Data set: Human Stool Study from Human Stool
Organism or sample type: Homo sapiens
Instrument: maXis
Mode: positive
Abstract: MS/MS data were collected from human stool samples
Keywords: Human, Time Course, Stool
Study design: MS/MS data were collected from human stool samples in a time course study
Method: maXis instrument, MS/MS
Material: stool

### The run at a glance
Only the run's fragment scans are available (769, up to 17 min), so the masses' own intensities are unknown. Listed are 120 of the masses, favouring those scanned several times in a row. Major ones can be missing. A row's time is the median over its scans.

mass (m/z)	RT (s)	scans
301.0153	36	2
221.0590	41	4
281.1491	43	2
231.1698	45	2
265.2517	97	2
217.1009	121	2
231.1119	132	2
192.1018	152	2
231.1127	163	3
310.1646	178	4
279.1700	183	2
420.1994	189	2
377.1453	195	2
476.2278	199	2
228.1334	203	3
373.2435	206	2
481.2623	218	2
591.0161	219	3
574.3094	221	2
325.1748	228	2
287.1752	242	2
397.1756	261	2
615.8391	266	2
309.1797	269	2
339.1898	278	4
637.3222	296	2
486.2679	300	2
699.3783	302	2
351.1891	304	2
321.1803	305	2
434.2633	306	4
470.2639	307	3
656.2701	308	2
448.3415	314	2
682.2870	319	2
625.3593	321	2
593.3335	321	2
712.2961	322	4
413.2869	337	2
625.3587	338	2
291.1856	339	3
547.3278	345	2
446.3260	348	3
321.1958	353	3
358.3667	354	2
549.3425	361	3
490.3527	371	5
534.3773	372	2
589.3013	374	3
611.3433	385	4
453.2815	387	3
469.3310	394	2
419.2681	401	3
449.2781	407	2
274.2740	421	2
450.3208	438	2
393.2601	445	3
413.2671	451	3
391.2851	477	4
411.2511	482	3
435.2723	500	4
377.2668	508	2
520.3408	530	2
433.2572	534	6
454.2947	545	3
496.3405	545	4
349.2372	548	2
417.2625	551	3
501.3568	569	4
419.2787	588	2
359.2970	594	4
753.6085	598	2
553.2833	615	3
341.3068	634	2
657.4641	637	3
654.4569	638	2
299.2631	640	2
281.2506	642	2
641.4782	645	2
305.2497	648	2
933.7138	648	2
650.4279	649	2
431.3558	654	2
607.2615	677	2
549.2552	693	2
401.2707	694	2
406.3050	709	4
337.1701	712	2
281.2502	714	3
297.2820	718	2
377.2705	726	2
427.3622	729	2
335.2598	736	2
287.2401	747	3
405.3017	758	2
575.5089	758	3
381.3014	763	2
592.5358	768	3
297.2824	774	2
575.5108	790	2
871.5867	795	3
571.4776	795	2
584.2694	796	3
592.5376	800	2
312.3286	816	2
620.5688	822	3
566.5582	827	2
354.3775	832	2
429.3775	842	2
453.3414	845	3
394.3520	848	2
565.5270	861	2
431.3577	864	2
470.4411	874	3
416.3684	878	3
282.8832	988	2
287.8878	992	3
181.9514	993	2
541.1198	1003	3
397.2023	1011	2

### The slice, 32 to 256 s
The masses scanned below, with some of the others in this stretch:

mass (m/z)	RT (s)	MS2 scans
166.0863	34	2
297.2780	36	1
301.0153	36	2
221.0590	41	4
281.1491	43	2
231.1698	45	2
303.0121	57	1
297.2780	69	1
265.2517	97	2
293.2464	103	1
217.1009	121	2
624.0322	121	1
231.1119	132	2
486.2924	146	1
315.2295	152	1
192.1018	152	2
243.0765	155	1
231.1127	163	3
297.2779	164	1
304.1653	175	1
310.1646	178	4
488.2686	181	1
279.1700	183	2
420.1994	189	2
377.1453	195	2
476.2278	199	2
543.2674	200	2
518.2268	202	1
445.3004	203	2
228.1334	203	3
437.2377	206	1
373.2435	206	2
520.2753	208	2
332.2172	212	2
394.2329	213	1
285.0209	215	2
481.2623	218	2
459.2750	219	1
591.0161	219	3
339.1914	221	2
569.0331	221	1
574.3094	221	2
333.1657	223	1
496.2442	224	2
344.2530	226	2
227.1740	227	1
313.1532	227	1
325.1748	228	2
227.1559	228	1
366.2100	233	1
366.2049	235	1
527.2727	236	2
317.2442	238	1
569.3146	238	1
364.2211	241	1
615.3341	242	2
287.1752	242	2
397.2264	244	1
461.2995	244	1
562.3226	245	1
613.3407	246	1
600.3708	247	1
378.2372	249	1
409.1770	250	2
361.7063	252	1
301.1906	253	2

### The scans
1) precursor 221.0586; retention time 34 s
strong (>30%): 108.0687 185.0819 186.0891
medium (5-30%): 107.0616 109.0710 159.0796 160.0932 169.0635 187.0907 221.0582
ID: C10H10ClN4+; most likely C10H9ClN4 as [M+H]+. No structure assigned.
Annotated peaks: 221.0582 C10H10ClN4+ precursor; 185.0819 C10H9N4+ loss of HCl; 107.0616 C6H7N2+
Chance of each structure for C10H9ClN4 [M+H]+: 0.28 4-N-(6-chloropyridazin-3-yl)benzene-1,4-diamine, Nc1ccc(Nc2ccc(Cl)nn2)cc1; 0.04 4-N-(5-chloropyrimidin-2-yl)benzene-1,4-diamine, Nc1ccc(Nc2ncc(Cl)cn2)cc1; 0.03 Nc1ccc(Nc2nccc(Cl)n2)cc1 (in silico); 0.65 other

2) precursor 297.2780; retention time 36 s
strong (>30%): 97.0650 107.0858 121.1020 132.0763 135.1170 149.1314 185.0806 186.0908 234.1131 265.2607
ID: Candidate ion formulas, none certain: C19H37O2+, score 0.27.

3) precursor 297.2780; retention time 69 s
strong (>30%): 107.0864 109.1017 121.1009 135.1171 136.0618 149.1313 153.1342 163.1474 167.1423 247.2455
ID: No confident match or formula.

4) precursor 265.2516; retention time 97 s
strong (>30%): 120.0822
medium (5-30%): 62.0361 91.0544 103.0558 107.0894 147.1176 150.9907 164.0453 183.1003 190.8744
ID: No confident match or formula.

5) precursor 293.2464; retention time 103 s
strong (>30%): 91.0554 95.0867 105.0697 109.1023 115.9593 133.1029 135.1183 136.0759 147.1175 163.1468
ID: Low-mass fragments fit 135.1183 C10H15+, 109.1023 C8H13+, 95.0867 C7H11+.

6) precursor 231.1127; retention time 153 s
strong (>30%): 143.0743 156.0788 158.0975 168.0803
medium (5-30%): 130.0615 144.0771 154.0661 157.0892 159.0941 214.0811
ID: The ion is C13H15N2O2+.

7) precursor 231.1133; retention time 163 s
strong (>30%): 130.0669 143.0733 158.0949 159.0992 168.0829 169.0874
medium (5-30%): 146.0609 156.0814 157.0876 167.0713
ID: [M+H]+ of C13H14N2O2; best candidate, uncertain: Tetrahydroharman-3-carboxylic acid, CC1NC(C(=O)O)Cc2c1[nH]c1ccccc21.

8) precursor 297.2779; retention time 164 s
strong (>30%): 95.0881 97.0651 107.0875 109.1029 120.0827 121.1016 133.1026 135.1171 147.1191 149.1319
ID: Candidate ion formulas, none certain: C19H37O2+, score 0.52. If right, neutral C19H36O2, [M+H]+. Under C19H37O2+: fragment formulas: 149.1319 C11H17+, 147.1191 C11H15+, 135.1171 C10H15+, 133.1026 C10H13+, 121.1016 C9H13+, 109.1029 C8H13+, 107.0875 C8H11+, 97.0651 C6H9O+.

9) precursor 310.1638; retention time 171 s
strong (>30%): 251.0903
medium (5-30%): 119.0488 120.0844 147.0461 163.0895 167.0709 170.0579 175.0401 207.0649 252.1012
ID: Ion formula probably C16H24NO5+. Likely class: Cinnamic acids and derivatives.
Annotated peaks: 251.0903 C13H15O5+ loss of C3H9N; 207.0649 C11H11O4+; 167.0709 C9H11O3+; 147.0461 C9H7O2+; 119.0488 C8H7O+

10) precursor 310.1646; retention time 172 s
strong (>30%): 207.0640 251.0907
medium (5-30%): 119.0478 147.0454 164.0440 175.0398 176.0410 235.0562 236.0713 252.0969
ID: [M]+ of C16H24NO5, probably Sinapine, COc1cc(C=CC(=O)OCC[N+](C)(C)C)cc(OC)c1O. Likely class: Cinnamic acids and derivatives.
Annotated peaks: 251.0907 C13H15O5+ (*CCOC(=O)C=Cc1cc(OC)c(O)c(OC)c1); 207.0640 C11H11O4+ (*C(=O)C=Cc1cc(OC)c(O)c(OC)c1); 147.0454 C9H7O2+ coumaroyl acylium
Chance of each structure for C16H24NO5 [M]+: 0.90 Sinapine, COc1cc(C=CC(=O)OCC[N+](C)(C)C)cc(OC)c1O; 0.10 other

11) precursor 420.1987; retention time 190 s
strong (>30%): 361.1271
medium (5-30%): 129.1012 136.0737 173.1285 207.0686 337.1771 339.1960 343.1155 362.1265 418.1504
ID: Neutral losses: C3H9N to 361.1271. Candidate ion formulas, none certain: C18H34N3O4S2+, score 0.10.

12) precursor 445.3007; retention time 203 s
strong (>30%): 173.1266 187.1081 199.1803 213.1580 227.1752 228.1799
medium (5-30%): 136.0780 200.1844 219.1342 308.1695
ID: C21H41N4O6+; most likely C21H40N4O6 as [M+H]+. No structure assigned. This scan alone may not settle the call.
Annotated peaks: 227.1752 C12H23N2O2+; 219.1342 C9H19N2O4+; 199.1803 C11H23N2O+; 187.1081 C8H15N2O3+; 136.0780 C8H10NO+

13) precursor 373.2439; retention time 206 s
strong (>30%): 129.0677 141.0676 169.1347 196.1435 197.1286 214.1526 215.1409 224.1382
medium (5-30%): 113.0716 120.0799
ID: C17H33N4O5+; most likely C17H32N4O5 as [M+H]+. No structure assigned.
Annotated peaks: 215.1409 C10H19N2O3+; 197.1286 C10H17N2O2+; 196.1435 C10H18N3O+; 169.1347 C9H17N2O+; 141.0676 C6H9N2O2+; 129.0677 C5H9N2O2+; 120.0799 C8H10N+; 113.0716 C5H9N2O+

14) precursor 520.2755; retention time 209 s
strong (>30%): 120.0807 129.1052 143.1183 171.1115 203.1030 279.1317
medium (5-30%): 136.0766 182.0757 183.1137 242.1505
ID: Ion formula probably C25H38N5O7+. This scan alone may not settle the call.
Annotated peaks: 279.1317 C9H19N4O6+; 242.1505 C11H20N3O3+; 203.1030 C8H15N2O4+; 183.1137 C9H15N2O2+; 143.1183 C7H15N2O+; 136.0766 C8H10NO+; 120.0807 C8H10N+

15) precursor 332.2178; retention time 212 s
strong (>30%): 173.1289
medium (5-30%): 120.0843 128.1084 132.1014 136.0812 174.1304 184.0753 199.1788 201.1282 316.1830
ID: Ion formula probably C15H30N3O5+.
Annotated peaks: 201.1282 C14H17O+; 173.1289 C8H17N2O2+; 132.1014 C6H14NO2+; 128.1084 C7H14NO+
Chance of each structure for C15H29N3O5 [M+H]+: 0.16 Ser-Leu-Leu, CC(C)CC(NC(=O)C(CC(C)C)NC(=O)C(N)CO)C(=O)O; 0.16 Thr-Val-Leu, CC(C)CC(NC(=O)C(NC(=O)C(N)C(C)O)C(C)C)C(=O)O; 0.14 Ser-Ile-Ile, CCC(C)C(NC(=O)C(NC(=O)C(N)CO)C(C)CC)C(=O)O; 0.05 Ser-Ile-Leu, CCC(C)C(NC(=O)C(N)CO)C(=O)NC(CC(C)C)C(=O)O; 0.04 Ser-Leu-Ile, CCC(C)C(NC(=O)C(CC(C)C)NC(=O)C(N)CO)C(=O)O; 0.45 other

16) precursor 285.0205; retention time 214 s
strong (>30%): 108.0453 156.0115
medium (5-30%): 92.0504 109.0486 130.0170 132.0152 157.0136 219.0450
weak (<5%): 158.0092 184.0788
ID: C10H9ClN4O2S, [M+H]+: Sulfachloropyridazine or an isomer (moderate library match). Nc1ccc(S(=O)(=O)Nc2ccc(Cl)nn2)cc1 Could also be Sulfaclozine (Nc1ccc(S(=O)(=O)Nc2cncc(Cl)n2)cc1). (Benzene and substituted derivatives).
Annotated peaks: 219.0450 C10H8ClN4+ loss of H2O2S; 156.0115 C6H6NO2S+; 130.0170 C4H5ClN3+; 108.0453 C6H6NO+; 92.0504 C6H6N+

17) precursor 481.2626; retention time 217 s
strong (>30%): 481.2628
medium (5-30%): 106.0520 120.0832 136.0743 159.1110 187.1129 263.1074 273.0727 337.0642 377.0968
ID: Ion formula probably C20H42NaO11+. This ion alone may not settle the call.

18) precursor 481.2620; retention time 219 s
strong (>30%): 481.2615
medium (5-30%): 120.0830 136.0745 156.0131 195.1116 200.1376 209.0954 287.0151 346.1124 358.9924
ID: Ion formula probably C20H42NaO11+. This ion alone may not settle the call. Some main peaks are unassigned, so the spectrum may be mixed.

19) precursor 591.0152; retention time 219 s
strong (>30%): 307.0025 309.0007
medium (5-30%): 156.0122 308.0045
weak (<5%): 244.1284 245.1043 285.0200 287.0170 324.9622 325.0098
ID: Appears at about the same time as scan 16, and together they fit one molecule, C10H9ClN4O2S, as [M+H]+ there and [2M+Na]+ here. So this ion is probably C20H18Cl2N8NaO4S2+.

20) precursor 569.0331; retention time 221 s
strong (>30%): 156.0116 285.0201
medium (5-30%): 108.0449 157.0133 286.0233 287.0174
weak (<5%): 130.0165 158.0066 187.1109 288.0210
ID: The ion is C20H19Cl2N8O4S2+. Likely class: Benzene and substituted derivatives.
Annotated peaks: 108.0449 C6H6NO+

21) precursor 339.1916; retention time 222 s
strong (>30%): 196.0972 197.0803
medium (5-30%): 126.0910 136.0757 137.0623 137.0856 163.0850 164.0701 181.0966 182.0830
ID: Candidate ion formulas, none certain: C17H27N2O5+, score 0.21.

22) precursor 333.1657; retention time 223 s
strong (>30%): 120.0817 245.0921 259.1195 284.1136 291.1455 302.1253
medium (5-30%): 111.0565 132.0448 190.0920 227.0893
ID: Neutral losses: CH5N to 302.1253. Low-mass fragments fit 120.0817 C8H10N+, 111.0565 C5H7N2O+.

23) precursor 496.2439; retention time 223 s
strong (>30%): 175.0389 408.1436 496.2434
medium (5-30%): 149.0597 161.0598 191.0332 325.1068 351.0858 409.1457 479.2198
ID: C27H34N3O6+; most likely C27H33N3O6 as [M+H]+. No structure assigned. This scan alone may not settle the call.
Annotated peaks: 496.2434 C27H34N3O6+ precursor; 479.2198 C27H31N2O6+ loss of NH3; 408.1436 C23H22NO6+ loss of C4H12N2; 351.0858 C20H15O6+; 325.1068 C19H17O5+; 175.0389 C10H7O3+; 161.0598 C10H9O2+; 149.0597 C9H9O2+
Chance of each structure for C27H33N3O6 [M+H]+: 0.05 COc1ccc2cc1Oc1cc(cc(OC)c1O)C=CC(=O)NCCCCNCCCNC(=O)C=C2; 0.03 COc1cc2cc(OC)c1C=CC(=O)NCCCCNCCCNC(=O)C=Cc1ccc(O)c(c1)O2; 0.03 COc1cc2ccc1Oc1cc(cc(OC)c1O)C=CC(=O)NCCCCNCCCNC(=O)C=C2 (in silico); 0.89 other

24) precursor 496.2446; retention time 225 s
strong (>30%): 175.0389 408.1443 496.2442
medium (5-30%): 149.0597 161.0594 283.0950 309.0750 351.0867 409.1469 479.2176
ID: C27H34N3O6+; most likely C27H33N3O6 as [M+H]+. No structure assigned.
Annotated peaks: 496.2442 C27H34N3O6+ precursor; 479.2176 C27H31N2O6+ loss of NH3; 408.1443 C23H22NO6+ loss of C4H12N2; 351.0867 C20H15O6+; 309.0750 C18H13O5+; 175.0389 C10H7O3+; 161.0594 C10H9O2+; 149.0597 C9H9O2+
Chance of each structure for C27H33N3O6 [M+H]+: 0.07 COc1ccc2cc1Oc1cc(cc(OC)c1O)C=CC(=O)NCCCCNCCCNC(=O)C=C2; 0.04 COc1cc2cc(OC)c1C=CC(=O)NCCCCNCCCNC(=O)C=Cc1ccc(O)c(c1)O2; 0.04 COc1cc2ccc1Oc1cc(cc(OC)c1O)C=CC(=O)NCCCCNCCCNC(=O)C=C2 (in silico); 0.85 other

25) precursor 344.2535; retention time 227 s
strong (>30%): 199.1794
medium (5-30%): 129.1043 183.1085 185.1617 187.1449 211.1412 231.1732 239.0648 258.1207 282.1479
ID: The ion is C17H34N3O4+. This scan alone may not settle the call. Some main peaks are unassigned, so the spectrum may be mixed.

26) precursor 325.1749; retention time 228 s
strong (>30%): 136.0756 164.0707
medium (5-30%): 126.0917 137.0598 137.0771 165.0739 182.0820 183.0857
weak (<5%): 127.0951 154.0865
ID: Ion formula probably C16H25N2O5+. This spectrum alone may not be enough to confirm it.
Annotated peaks: 182.0820 C9H12NO3+; 164.0707 C9H10NO2+; 154.0865 C8H12NO2+; 137.0598 C8H9O2+; 136.0756 C8H10NO+; 126.0917 C7H12NO+

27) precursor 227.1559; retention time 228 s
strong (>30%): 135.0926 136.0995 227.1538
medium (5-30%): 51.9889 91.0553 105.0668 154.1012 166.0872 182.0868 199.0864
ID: Low-mass fragments fit 91.0553 C7H7+. Candidate ion formulas, none certain: C15H19N2+, score 0.14.

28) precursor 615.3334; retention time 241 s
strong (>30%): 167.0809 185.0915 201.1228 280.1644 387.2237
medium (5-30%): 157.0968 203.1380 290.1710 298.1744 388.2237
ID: C27H47N6O10+; most likely C27H46N6O10 as [M+H]+. No structure assigned. Likely class: Polypeptides.
Annotated peaks: 290.1710 C12H24N3O5+; 157.0968 C7H13N2O2+

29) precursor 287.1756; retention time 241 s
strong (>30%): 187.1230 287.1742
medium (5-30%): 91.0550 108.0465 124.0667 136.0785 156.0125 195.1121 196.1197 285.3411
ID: Ion formula probably C17H23N2O2+.
Annotated peaks: 287.1742 C17H23N2O2+ precursor; 195.1121 C10H15N2O2+ loss of C7H8; 187.1230 C12H15N2+; 108.0465 C6H6NO+; 91.0550 C7H7+

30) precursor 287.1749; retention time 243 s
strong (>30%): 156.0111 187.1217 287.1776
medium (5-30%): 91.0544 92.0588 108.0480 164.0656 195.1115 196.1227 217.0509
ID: Unknown.

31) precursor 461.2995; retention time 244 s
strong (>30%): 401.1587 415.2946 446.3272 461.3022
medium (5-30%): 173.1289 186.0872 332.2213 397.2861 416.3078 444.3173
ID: Neutral losses: CH2O2 to 415.2946, CH2O2 + H2O to 397.2861.

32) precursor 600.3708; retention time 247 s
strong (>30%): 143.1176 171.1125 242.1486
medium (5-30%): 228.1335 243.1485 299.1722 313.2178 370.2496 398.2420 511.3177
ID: C27H50N7O8+; most likely C27H49N7O8 as [M+H]+. No structure assigned.
Annotated peaks: 511.3177 C25H43N4O7+ loss of C2H7N3O; 370.2496 C17H32N5O4+; 171.1125 C8H15N2O2+; 143.1176 C7H15N2O+

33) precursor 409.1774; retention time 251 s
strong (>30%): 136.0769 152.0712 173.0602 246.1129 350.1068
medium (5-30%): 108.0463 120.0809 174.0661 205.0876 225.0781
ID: Neutral losses: C3H9N to 350.1068.

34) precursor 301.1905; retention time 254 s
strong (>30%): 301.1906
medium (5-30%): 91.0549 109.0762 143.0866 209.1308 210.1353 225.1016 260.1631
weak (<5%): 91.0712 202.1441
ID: Low-mass fragments fit 143.0866 C11H11+. Candidate ion formulas, none certain: C18H25N2O2+, score 0.39.

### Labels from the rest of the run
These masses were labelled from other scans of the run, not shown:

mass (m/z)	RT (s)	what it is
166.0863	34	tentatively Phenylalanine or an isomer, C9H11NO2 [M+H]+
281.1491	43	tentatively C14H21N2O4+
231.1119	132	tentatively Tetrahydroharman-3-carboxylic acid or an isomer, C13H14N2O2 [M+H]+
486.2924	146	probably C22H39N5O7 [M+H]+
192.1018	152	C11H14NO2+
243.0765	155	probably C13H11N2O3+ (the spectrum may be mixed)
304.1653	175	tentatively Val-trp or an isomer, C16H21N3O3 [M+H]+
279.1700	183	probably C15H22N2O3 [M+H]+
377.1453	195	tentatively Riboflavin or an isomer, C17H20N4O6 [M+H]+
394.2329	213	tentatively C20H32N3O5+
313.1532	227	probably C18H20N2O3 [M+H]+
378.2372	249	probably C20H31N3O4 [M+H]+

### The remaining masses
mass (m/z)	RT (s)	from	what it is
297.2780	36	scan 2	unknown
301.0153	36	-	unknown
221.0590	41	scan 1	probably C10H9ClN4 [M+H]+
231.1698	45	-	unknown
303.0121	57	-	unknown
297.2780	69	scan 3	unknown
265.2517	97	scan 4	unknown
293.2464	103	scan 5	unknown
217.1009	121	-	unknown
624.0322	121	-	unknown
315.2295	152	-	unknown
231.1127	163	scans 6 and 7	tentatively Tetrahydroharman-3-carboxylic acid, C13H14N2O2 [M+H]+
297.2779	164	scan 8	unknown
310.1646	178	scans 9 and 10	likely Sinapine, C16H24NO5 [M]+
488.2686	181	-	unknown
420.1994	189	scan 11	unknown
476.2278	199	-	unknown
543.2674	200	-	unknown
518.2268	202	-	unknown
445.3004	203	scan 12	probably C21H40N4O6 [M+H]+
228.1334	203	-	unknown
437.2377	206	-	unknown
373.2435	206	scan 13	probably C17H32N4O5 [M+H]+
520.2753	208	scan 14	tentatively C25H38N5O7+
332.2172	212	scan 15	tentatively C15H30N3O5+
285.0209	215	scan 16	tentatively Sulfachloropyridazine or an isomer, C10H9ClN4O2S [M+H]+, often an added standard
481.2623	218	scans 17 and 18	tentatively C20H42NaO11+
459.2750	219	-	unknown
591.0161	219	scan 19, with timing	probably [2M+Na]+ of the molecule that gives 285.0209 (tentatively Sulfachloropyridazine or an isomer), often an added standard
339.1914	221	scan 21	unknown
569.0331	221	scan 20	C20H19Cl2N8O4S2+
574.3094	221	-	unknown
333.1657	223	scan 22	unknown
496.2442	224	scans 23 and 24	probably C27H33N3O6 [M+H]+
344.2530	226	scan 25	probably C17H34N3O4+ (the spectrum may be mixed)
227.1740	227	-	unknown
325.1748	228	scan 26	tentatively C16H25N2O5+
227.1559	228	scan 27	unknown
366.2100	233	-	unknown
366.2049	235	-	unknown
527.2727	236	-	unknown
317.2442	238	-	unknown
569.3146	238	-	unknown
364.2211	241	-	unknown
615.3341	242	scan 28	probably C27H46N6O10 [M+H]+
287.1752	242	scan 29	tentatively C17H23N2O2+
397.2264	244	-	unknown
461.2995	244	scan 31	unknown
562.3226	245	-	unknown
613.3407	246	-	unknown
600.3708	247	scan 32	probably C27H49N7O8 [M+H]+
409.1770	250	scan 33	unknown
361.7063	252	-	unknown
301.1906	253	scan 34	unknown

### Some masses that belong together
- At 215 s, 2 masses probably come from one molecule, tentatively Sulfachloropyridazine or an isomer (C10H9ClN4O2S), often an added standard: 285.0209 [M+H]+ and 591.0161 [2M+Na]+.